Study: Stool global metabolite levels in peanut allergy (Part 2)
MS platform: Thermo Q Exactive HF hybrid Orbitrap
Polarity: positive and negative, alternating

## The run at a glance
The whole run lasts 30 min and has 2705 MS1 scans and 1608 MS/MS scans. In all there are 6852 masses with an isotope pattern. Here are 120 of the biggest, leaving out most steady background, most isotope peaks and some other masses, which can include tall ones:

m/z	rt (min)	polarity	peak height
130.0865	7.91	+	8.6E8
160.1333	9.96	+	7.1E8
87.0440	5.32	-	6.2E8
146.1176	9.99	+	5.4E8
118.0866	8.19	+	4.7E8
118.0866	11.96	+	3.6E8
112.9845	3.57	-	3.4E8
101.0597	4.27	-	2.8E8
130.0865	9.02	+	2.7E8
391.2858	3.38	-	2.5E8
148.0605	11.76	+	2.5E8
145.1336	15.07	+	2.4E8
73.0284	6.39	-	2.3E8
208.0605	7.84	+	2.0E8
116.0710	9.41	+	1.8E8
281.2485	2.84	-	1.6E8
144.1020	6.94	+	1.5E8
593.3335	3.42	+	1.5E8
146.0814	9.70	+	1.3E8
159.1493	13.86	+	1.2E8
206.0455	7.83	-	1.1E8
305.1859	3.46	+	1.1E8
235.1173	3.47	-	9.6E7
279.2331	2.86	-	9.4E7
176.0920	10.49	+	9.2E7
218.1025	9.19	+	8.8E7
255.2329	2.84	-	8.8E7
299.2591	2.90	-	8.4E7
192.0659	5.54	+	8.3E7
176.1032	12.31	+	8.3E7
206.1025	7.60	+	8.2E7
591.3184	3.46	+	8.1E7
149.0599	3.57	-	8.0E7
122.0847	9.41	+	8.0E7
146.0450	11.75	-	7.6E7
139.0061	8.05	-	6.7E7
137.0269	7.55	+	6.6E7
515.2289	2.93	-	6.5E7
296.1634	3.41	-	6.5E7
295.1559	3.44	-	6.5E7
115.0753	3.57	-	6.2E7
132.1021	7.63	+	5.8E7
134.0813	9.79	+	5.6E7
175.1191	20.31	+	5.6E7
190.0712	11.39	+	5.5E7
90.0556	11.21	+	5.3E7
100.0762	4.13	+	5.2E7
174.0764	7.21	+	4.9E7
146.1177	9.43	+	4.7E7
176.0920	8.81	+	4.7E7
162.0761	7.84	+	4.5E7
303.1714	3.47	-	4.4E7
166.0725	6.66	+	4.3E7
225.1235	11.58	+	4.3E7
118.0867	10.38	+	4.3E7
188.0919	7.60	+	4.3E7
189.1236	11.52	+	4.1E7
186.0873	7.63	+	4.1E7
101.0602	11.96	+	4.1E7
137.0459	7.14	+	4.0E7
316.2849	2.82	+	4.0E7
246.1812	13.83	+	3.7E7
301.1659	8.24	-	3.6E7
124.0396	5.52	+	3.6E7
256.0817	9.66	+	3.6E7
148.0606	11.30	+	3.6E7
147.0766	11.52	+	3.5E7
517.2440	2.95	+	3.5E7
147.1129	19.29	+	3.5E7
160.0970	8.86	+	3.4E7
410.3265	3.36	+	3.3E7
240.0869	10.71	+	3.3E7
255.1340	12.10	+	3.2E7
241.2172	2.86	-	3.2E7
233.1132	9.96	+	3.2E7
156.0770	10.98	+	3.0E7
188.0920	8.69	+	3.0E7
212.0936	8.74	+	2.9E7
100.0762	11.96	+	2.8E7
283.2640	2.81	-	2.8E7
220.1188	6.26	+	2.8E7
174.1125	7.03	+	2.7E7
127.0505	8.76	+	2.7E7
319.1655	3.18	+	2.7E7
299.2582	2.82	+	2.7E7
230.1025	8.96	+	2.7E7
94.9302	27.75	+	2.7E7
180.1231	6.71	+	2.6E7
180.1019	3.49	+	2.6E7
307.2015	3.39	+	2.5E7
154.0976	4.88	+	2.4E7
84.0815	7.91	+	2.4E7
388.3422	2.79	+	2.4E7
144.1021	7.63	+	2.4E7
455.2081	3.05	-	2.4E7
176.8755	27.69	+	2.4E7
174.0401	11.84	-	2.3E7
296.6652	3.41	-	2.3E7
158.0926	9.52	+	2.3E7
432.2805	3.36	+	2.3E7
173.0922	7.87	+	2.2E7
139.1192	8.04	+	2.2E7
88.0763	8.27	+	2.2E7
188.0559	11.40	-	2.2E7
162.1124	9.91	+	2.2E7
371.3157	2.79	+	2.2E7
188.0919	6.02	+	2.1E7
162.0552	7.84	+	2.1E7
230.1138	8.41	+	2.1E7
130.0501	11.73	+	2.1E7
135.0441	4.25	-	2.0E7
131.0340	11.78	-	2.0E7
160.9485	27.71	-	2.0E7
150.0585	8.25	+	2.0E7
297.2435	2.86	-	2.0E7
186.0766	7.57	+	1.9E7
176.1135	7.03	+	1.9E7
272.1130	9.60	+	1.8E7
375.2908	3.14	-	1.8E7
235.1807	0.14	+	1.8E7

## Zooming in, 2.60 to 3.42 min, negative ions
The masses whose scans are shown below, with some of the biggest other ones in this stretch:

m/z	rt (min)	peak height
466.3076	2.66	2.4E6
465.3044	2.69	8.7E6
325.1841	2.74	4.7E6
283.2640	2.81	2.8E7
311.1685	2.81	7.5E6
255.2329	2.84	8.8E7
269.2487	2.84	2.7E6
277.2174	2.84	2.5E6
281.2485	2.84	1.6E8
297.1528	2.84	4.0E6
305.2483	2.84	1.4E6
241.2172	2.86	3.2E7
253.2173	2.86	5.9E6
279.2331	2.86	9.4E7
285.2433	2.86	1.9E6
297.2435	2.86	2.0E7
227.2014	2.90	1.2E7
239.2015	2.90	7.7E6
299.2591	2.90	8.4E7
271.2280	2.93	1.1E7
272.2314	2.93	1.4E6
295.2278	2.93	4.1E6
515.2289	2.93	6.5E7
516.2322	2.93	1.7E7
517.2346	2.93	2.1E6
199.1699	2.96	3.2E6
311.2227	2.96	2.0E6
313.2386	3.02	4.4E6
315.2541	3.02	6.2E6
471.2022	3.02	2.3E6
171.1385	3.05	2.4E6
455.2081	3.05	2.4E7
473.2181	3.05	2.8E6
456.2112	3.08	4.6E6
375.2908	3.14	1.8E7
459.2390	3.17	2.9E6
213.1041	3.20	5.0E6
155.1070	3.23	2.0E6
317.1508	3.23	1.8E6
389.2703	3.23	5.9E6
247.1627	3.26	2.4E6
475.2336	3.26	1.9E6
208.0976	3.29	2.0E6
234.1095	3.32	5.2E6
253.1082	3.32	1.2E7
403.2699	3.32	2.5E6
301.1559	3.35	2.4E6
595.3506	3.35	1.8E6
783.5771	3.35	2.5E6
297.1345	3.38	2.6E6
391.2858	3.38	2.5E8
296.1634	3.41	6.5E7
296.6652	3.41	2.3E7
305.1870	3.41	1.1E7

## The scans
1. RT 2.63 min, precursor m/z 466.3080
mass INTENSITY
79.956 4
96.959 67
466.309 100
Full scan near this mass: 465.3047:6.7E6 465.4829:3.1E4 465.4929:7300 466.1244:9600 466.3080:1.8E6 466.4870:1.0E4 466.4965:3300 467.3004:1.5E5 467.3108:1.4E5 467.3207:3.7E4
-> Composition C27H45O4S-; not identified further. What was isolated is the M+1 isotope of that ion.

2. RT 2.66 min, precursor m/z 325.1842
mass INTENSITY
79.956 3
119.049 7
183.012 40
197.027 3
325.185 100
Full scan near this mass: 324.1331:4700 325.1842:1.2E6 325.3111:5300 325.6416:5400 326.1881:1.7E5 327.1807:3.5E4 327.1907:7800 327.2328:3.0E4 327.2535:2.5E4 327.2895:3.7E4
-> Likely formula C18H30O3S ([M-H]-, ion C18H29O3S-). Likely class: Benzene and substituted derivatives. This scan alone may not settle the call.
Ranked candidates for C18H30O3S [M-H]-: 0.22 4-dodecan-3-ylbenzenesulfonic acid, CCCCCCCCCC(CC)c1ccc(S(=O)(=O)O)cc1; 0.07 4-dodecan-4-ylbenzenesulfonic acid, CCCCCCCCC(CCC)c1ccc(S(=O)(=O)O)cc1; 0.71 something else
Fragment ions: 325.185 C18H29O3S- (precursor); 183.012 C8H7O3S-

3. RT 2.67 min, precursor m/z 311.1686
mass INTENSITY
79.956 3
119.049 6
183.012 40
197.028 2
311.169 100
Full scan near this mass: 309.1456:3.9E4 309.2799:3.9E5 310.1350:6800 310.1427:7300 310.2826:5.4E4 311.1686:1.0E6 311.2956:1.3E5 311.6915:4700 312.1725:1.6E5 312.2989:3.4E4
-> C11-LAS, C17H28O3S, [M-H]-, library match (level 2). SMILES CCCCCCC(CCCC)c1ccc(S(=O)(=O)O)cc1 Chain, branch and double-bond positions are not determined. (Benzenoids / Benzene and substituted derivatives).
Fragment ions: 311.169 C17H27O3S- (precursor); 197.028 C9H9O3S-; 183.012 C8H7O3S-

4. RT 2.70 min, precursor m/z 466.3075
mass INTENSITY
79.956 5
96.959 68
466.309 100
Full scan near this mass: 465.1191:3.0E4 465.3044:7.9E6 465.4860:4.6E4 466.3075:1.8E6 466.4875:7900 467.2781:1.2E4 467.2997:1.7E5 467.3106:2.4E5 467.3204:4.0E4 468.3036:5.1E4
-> Composition C27H45O4S-; not identified further. What was isolated is the M+1 isotope of that ion.

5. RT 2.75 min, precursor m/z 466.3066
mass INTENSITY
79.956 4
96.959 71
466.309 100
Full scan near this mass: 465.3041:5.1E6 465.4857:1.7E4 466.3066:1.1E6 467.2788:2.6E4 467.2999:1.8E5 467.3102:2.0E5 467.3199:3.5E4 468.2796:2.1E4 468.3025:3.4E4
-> Composition C27H45O4S-; not identified further. What was isolated is the M+1 isotope of that ion.

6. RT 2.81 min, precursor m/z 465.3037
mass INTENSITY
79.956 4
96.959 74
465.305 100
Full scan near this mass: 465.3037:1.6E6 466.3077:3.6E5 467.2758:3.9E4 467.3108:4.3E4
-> Composition C27H45O4S-; not identified further.

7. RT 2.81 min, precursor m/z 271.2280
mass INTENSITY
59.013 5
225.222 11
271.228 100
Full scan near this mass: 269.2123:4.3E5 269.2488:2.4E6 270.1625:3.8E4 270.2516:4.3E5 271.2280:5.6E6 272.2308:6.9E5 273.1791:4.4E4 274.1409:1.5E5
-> Composition C16H31O3-; not identified further. Likely class: Fatty Acyls.
Fragment ions: 271.228 C16H31O3- (precursor); 225.222 C15H29O- (loss of CH2O2)

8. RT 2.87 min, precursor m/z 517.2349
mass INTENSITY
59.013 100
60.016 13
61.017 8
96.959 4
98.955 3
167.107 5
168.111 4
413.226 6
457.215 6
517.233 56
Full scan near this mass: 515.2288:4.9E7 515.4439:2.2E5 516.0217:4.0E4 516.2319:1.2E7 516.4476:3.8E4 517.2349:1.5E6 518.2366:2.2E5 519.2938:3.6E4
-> Best ion formula, uncertain: C28H35O9-. What was isolated is the M+2 isotope of that ion.

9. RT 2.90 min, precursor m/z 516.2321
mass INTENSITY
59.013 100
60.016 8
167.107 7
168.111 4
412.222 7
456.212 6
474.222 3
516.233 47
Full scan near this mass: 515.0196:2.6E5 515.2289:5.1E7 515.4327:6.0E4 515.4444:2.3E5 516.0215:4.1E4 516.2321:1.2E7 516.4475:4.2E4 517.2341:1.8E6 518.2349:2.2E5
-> Composition C28H35O9-; not identified further. What was isolated is the M+1 isotope of that ion.

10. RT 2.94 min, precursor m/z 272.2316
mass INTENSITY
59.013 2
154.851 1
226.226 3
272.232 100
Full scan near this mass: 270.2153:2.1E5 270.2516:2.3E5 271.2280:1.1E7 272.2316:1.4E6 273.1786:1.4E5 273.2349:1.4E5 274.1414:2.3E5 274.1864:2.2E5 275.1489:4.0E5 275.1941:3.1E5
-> Composition C16H31O3-; not identified further. What was isolated is the M+1 isotope of that ion.

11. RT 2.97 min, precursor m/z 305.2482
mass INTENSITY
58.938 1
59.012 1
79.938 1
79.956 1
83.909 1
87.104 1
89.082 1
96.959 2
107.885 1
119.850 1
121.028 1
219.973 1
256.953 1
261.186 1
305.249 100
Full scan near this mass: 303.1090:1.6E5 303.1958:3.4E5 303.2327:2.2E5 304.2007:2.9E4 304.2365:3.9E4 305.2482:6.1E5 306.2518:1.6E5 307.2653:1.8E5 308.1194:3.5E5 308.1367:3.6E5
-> Composition C20H33O2-; not identified further. This scan alone may not settle the call.

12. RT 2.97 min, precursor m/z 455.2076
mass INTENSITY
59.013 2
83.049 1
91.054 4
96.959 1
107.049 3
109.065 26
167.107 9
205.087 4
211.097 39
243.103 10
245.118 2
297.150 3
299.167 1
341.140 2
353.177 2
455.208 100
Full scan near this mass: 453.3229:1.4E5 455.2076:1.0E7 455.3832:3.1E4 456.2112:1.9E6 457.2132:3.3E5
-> Composition C26H31O7-; not identified further.
Fragment ions: 455.208 C26H31O7- (precursor); 353.177 C22H25O4-; 341.140 C20H21O5-; 297.150 C19H21O3-; 245.118 C15H17O3-; 243.103 C15H15O3-; 211.097 C11H15O4-; 205.087 C12H13O3-; 167.107 C10H15O2-

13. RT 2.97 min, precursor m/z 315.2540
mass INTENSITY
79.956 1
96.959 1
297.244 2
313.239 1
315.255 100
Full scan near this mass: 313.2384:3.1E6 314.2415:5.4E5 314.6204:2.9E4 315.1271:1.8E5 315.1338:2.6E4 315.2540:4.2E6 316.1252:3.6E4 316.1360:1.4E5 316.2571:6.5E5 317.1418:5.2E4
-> Composition C18H35O4-; not identified further.

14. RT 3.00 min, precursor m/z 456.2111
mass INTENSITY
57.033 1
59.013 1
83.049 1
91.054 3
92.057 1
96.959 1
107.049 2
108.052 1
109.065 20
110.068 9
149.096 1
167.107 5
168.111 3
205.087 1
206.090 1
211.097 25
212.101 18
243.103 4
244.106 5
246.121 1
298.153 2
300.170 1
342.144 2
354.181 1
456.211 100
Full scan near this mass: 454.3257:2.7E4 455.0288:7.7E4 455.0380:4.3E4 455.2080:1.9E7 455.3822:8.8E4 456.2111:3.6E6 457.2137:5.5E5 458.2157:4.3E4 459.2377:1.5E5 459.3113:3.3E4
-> Composition C26H31O7-; not identified further. What was isolated is the M+1 isotope of that ion.

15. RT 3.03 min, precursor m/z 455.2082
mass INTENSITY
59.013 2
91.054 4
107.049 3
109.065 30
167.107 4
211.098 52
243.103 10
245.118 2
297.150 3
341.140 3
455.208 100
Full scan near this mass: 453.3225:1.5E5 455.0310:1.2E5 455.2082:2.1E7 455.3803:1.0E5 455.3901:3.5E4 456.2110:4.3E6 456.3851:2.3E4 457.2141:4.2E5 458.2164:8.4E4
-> Likely formula C26H32O7 ([M-H]-, ion C26H31O7-).
Fragment ions: 455.208 C26H31O7- (precursor); 341.140 C20H21O5-; 297.150 C19H21O3-; 243.103 C15H15O3-; 211.098 C11H15O4-; 167.107 C10H15O2-

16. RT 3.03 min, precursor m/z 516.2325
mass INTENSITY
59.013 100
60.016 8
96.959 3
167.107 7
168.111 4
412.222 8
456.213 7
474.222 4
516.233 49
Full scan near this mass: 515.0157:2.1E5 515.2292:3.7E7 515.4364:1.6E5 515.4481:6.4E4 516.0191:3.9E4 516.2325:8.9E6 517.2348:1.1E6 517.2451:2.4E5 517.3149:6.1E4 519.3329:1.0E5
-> Best ion formula, uncertain: C28H35O9-. What was isolated is the M+1 isotope of that ion.

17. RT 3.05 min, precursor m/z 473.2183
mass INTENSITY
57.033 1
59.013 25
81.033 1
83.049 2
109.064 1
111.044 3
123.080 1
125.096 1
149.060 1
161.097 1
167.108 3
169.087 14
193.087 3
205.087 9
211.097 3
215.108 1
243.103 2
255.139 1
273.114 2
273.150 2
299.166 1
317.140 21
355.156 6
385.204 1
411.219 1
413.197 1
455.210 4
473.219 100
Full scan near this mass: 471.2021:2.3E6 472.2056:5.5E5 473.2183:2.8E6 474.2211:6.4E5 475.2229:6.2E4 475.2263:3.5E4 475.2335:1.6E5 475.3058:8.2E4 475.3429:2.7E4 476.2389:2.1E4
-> Best ion formula, uncertain: C26H33O8-.
Fragment ions: 473.219 C26H33O8- (precursor); 455.210 C26H31O7- (loss of H2O); 413.197 C24H29O6- (loss of C2H4O2); 355.156 C21H23O5-; 317.140 C18H21O5-; 273.150 C17H21O3-; 273.114 C16H17O4-; 255.139 C17H19O2-; 243.103 C15H15O3-; 215.108 C14H15O2-; 211.097 C11H15O4-; 205.087 C12H13O3-; 193.087 C11H13O3-; 169.087 C9H13O3-; 167.108 C10H15O2-; 161.097 C11H13O-; 111.044 C6H7O2-

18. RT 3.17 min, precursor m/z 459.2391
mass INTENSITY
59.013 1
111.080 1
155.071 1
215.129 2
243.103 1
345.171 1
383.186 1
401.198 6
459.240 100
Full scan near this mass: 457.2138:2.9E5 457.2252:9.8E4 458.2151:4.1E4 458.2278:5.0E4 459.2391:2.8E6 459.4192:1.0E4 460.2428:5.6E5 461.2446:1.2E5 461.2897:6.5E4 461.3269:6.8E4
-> Composition C26H35O7-; not identified further. This scan alone may not settle the call.
Fragment ions: 459.240 C26H35O7- (precursor); 401.198 C23H29O6- (loss of C3H6O); 383.186 C23H27O5- (loss of C3H8O2); 345.171 C20H25O5-; 243.103 C15H15O3-; 215.129 C11H19O4-; 155.071 C8H11O3-

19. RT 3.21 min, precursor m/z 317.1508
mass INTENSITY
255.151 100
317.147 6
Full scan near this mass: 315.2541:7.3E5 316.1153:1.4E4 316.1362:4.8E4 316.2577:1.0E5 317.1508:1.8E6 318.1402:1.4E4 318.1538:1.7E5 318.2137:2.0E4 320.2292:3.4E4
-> Best formula C17H22N2O4 as [M-H]-; not identified further.
Fragment ions: 255.151 C16H19N2O- (loss of CH2O3)

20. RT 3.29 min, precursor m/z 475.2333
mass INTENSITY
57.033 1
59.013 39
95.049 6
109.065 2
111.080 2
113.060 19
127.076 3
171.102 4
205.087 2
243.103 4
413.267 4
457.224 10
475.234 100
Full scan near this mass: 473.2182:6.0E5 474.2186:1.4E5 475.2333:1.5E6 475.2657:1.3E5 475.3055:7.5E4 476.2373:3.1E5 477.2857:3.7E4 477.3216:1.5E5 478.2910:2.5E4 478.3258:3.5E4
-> Losses from the precursor: H2O to 457.224. Ranked ion formulas (unconfirmed): C20H36N4O7P- 0.31. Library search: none.

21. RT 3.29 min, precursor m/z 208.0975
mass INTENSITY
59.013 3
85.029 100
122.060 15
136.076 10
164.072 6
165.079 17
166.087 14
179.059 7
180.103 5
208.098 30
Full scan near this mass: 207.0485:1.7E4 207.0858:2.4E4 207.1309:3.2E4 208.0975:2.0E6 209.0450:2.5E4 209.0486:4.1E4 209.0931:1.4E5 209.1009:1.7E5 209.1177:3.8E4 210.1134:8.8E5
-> Best ion formula, uncertain: C11H14NO3-.

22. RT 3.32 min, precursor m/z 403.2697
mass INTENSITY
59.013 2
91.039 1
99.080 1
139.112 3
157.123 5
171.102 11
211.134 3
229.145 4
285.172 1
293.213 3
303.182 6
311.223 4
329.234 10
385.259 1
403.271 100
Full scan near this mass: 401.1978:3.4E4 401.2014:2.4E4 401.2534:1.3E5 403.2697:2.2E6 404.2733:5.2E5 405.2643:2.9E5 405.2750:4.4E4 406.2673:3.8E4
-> Composition C21H39O7-; not identified further. Likely class: Fatty Acyls.
Fragment ions: 403.271 C21H39O7- (precursor); 385.259 C21H37O6- (loss of H2O); 329.234 C18H33O5- (loss of C3H6O2); 311.223 C18H31O4- (loss of C3H8O3); 303.182 C15H27O6-; 293.213 C18H29O3-; 285.172 C15H25O5-; 229.145 C12H21O4-; 211.134 C12H19O3-; 171.102 C9H15O3-; 157.123 C9H17O2-; 139.112 C9H15O-

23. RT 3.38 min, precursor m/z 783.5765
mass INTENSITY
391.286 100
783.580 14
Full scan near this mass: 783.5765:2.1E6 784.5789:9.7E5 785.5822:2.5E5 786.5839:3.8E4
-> Composition C48H79O8-; not identified further. Likely class: Steroids and steroid derivatives. Another ion of the same compound would help confirm this.
Fragment ions: 783.580 C48H79O8- (precursor); 391.286 C24H39O4-

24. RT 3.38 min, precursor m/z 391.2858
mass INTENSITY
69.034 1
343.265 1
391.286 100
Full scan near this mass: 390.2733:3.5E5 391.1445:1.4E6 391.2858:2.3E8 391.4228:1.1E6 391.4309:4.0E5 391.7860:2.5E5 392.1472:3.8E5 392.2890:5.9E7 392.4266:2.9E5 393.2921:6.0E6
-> Likely ChenoDeoxyCholic acid, CC(CCC(=O)O)C1CCC2C3C(O)CC4CC(O)CCC4(C)C3CCC12C or a close isomer (C24H40O4, [M-H]-). Likely class: Steroids and steroid derivatives.
Ranked candidates for C24H40O4 [M-H]-: 0.26 ChenoDeoxyCholic acid, CC(CCC(=O)O)C1CCC2C3C(O)CC4CC(O)CCC4(C)C3CCC12C; 0.21 Deoxycholic acid, CC(CCC(=O)O)C1CCC2C3CCC4CC(O)CCC4(C)C3CC(O)C12C; 0.08 CC(CCC(=O)O)C1CCC2C3CCC4CC(O)CCC4(C)C3C(O)CC12C; 0.07 Avideoxycholic acid, CC(CCC(=O)O)C1C(O)CC2C3CCC4CC(O)CCC4(C)C3CCC21C; 0.38 something else
Fragment ions: 391.286 C24H39O4- (precursor); 343.265 C23H35O2- (loss of CH4O2)

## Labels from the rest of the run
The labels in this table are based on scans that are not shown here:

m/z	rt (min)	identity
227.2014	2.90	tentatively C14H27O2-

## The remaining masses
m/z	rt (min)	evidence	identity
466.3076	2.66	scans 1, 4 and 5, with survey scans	probably an isotope peak of 465.3044
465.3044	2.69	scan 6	probably C27H45O4S-
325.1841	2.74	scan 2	probably C18H30O3S [M-H]-
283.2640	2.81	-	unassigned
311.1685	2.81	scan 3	putatively C11-LAS or an isomer, C17H28O3S [M-H]-, usually a lab contaminant
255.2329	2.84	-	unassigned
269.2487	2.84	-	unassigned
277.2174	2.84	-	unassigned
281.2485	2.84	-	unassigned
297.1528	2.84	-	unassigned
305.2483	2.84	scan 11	probably C20H33O2-
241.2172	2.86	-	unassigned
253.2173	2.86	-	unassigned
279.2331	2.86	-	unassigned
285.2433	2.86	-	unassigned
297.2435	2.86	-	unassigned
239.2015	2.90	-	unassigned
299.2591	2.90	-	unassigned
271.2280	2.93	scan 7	C16H31O3-
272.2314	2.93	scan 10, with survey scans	probably an isotope peak of 271.2280
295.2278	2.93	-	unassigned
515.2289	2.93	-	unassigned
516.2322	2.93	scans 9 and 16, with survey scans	probably an isotope peak of 515.2289
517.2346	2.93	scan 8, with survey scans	probably an isotope peak of 515.2289
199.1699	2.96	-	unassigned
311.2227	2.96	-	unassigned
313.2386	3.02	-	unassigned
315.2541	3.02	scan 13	probably C18H35O4-
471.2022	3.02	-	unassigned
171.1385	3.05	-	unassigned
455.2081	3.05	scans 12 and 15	probably C26H32O7 [M-H]-
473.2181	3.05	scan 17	tentatively C26H33O8-
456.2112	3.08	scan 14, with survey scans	probably an isotope peak of 455.2081
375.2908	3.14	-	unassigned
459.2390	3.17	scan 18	probably C26H35O7-
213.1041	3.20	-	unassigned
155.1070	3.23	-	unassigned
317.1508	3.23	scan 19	probably C17H22N2O4 [M-H]-
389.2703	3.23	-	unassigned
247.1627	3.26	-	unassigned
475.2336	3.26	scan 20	unassigned
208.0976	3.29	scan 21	tentatively C11H14NO3-
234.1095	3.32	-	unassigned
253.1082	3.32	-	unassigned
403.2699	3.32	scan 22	C21H39O7-
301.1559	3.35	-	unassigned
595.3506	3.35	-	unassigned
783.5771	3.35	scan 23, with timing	probably [2M-H]- of the molecule that gives 391.2858 (likely ChenoDeoxyCholic acid or an isomer)
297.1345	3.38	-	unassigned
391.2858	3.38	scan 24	likely ChenoDeoxyCholic acid or an isomer, C24H40O4 [M-H]-
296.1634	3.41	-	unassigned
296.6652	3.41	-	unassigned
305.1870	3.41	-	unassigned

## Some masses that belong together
- At 3.38 min, 2 masses probably come from one molecule, likely ChenoDeoxyCholic acid or an isomer (C24H40O4): 391.2858 [M-H]- and 783.5771 [2M-H]-.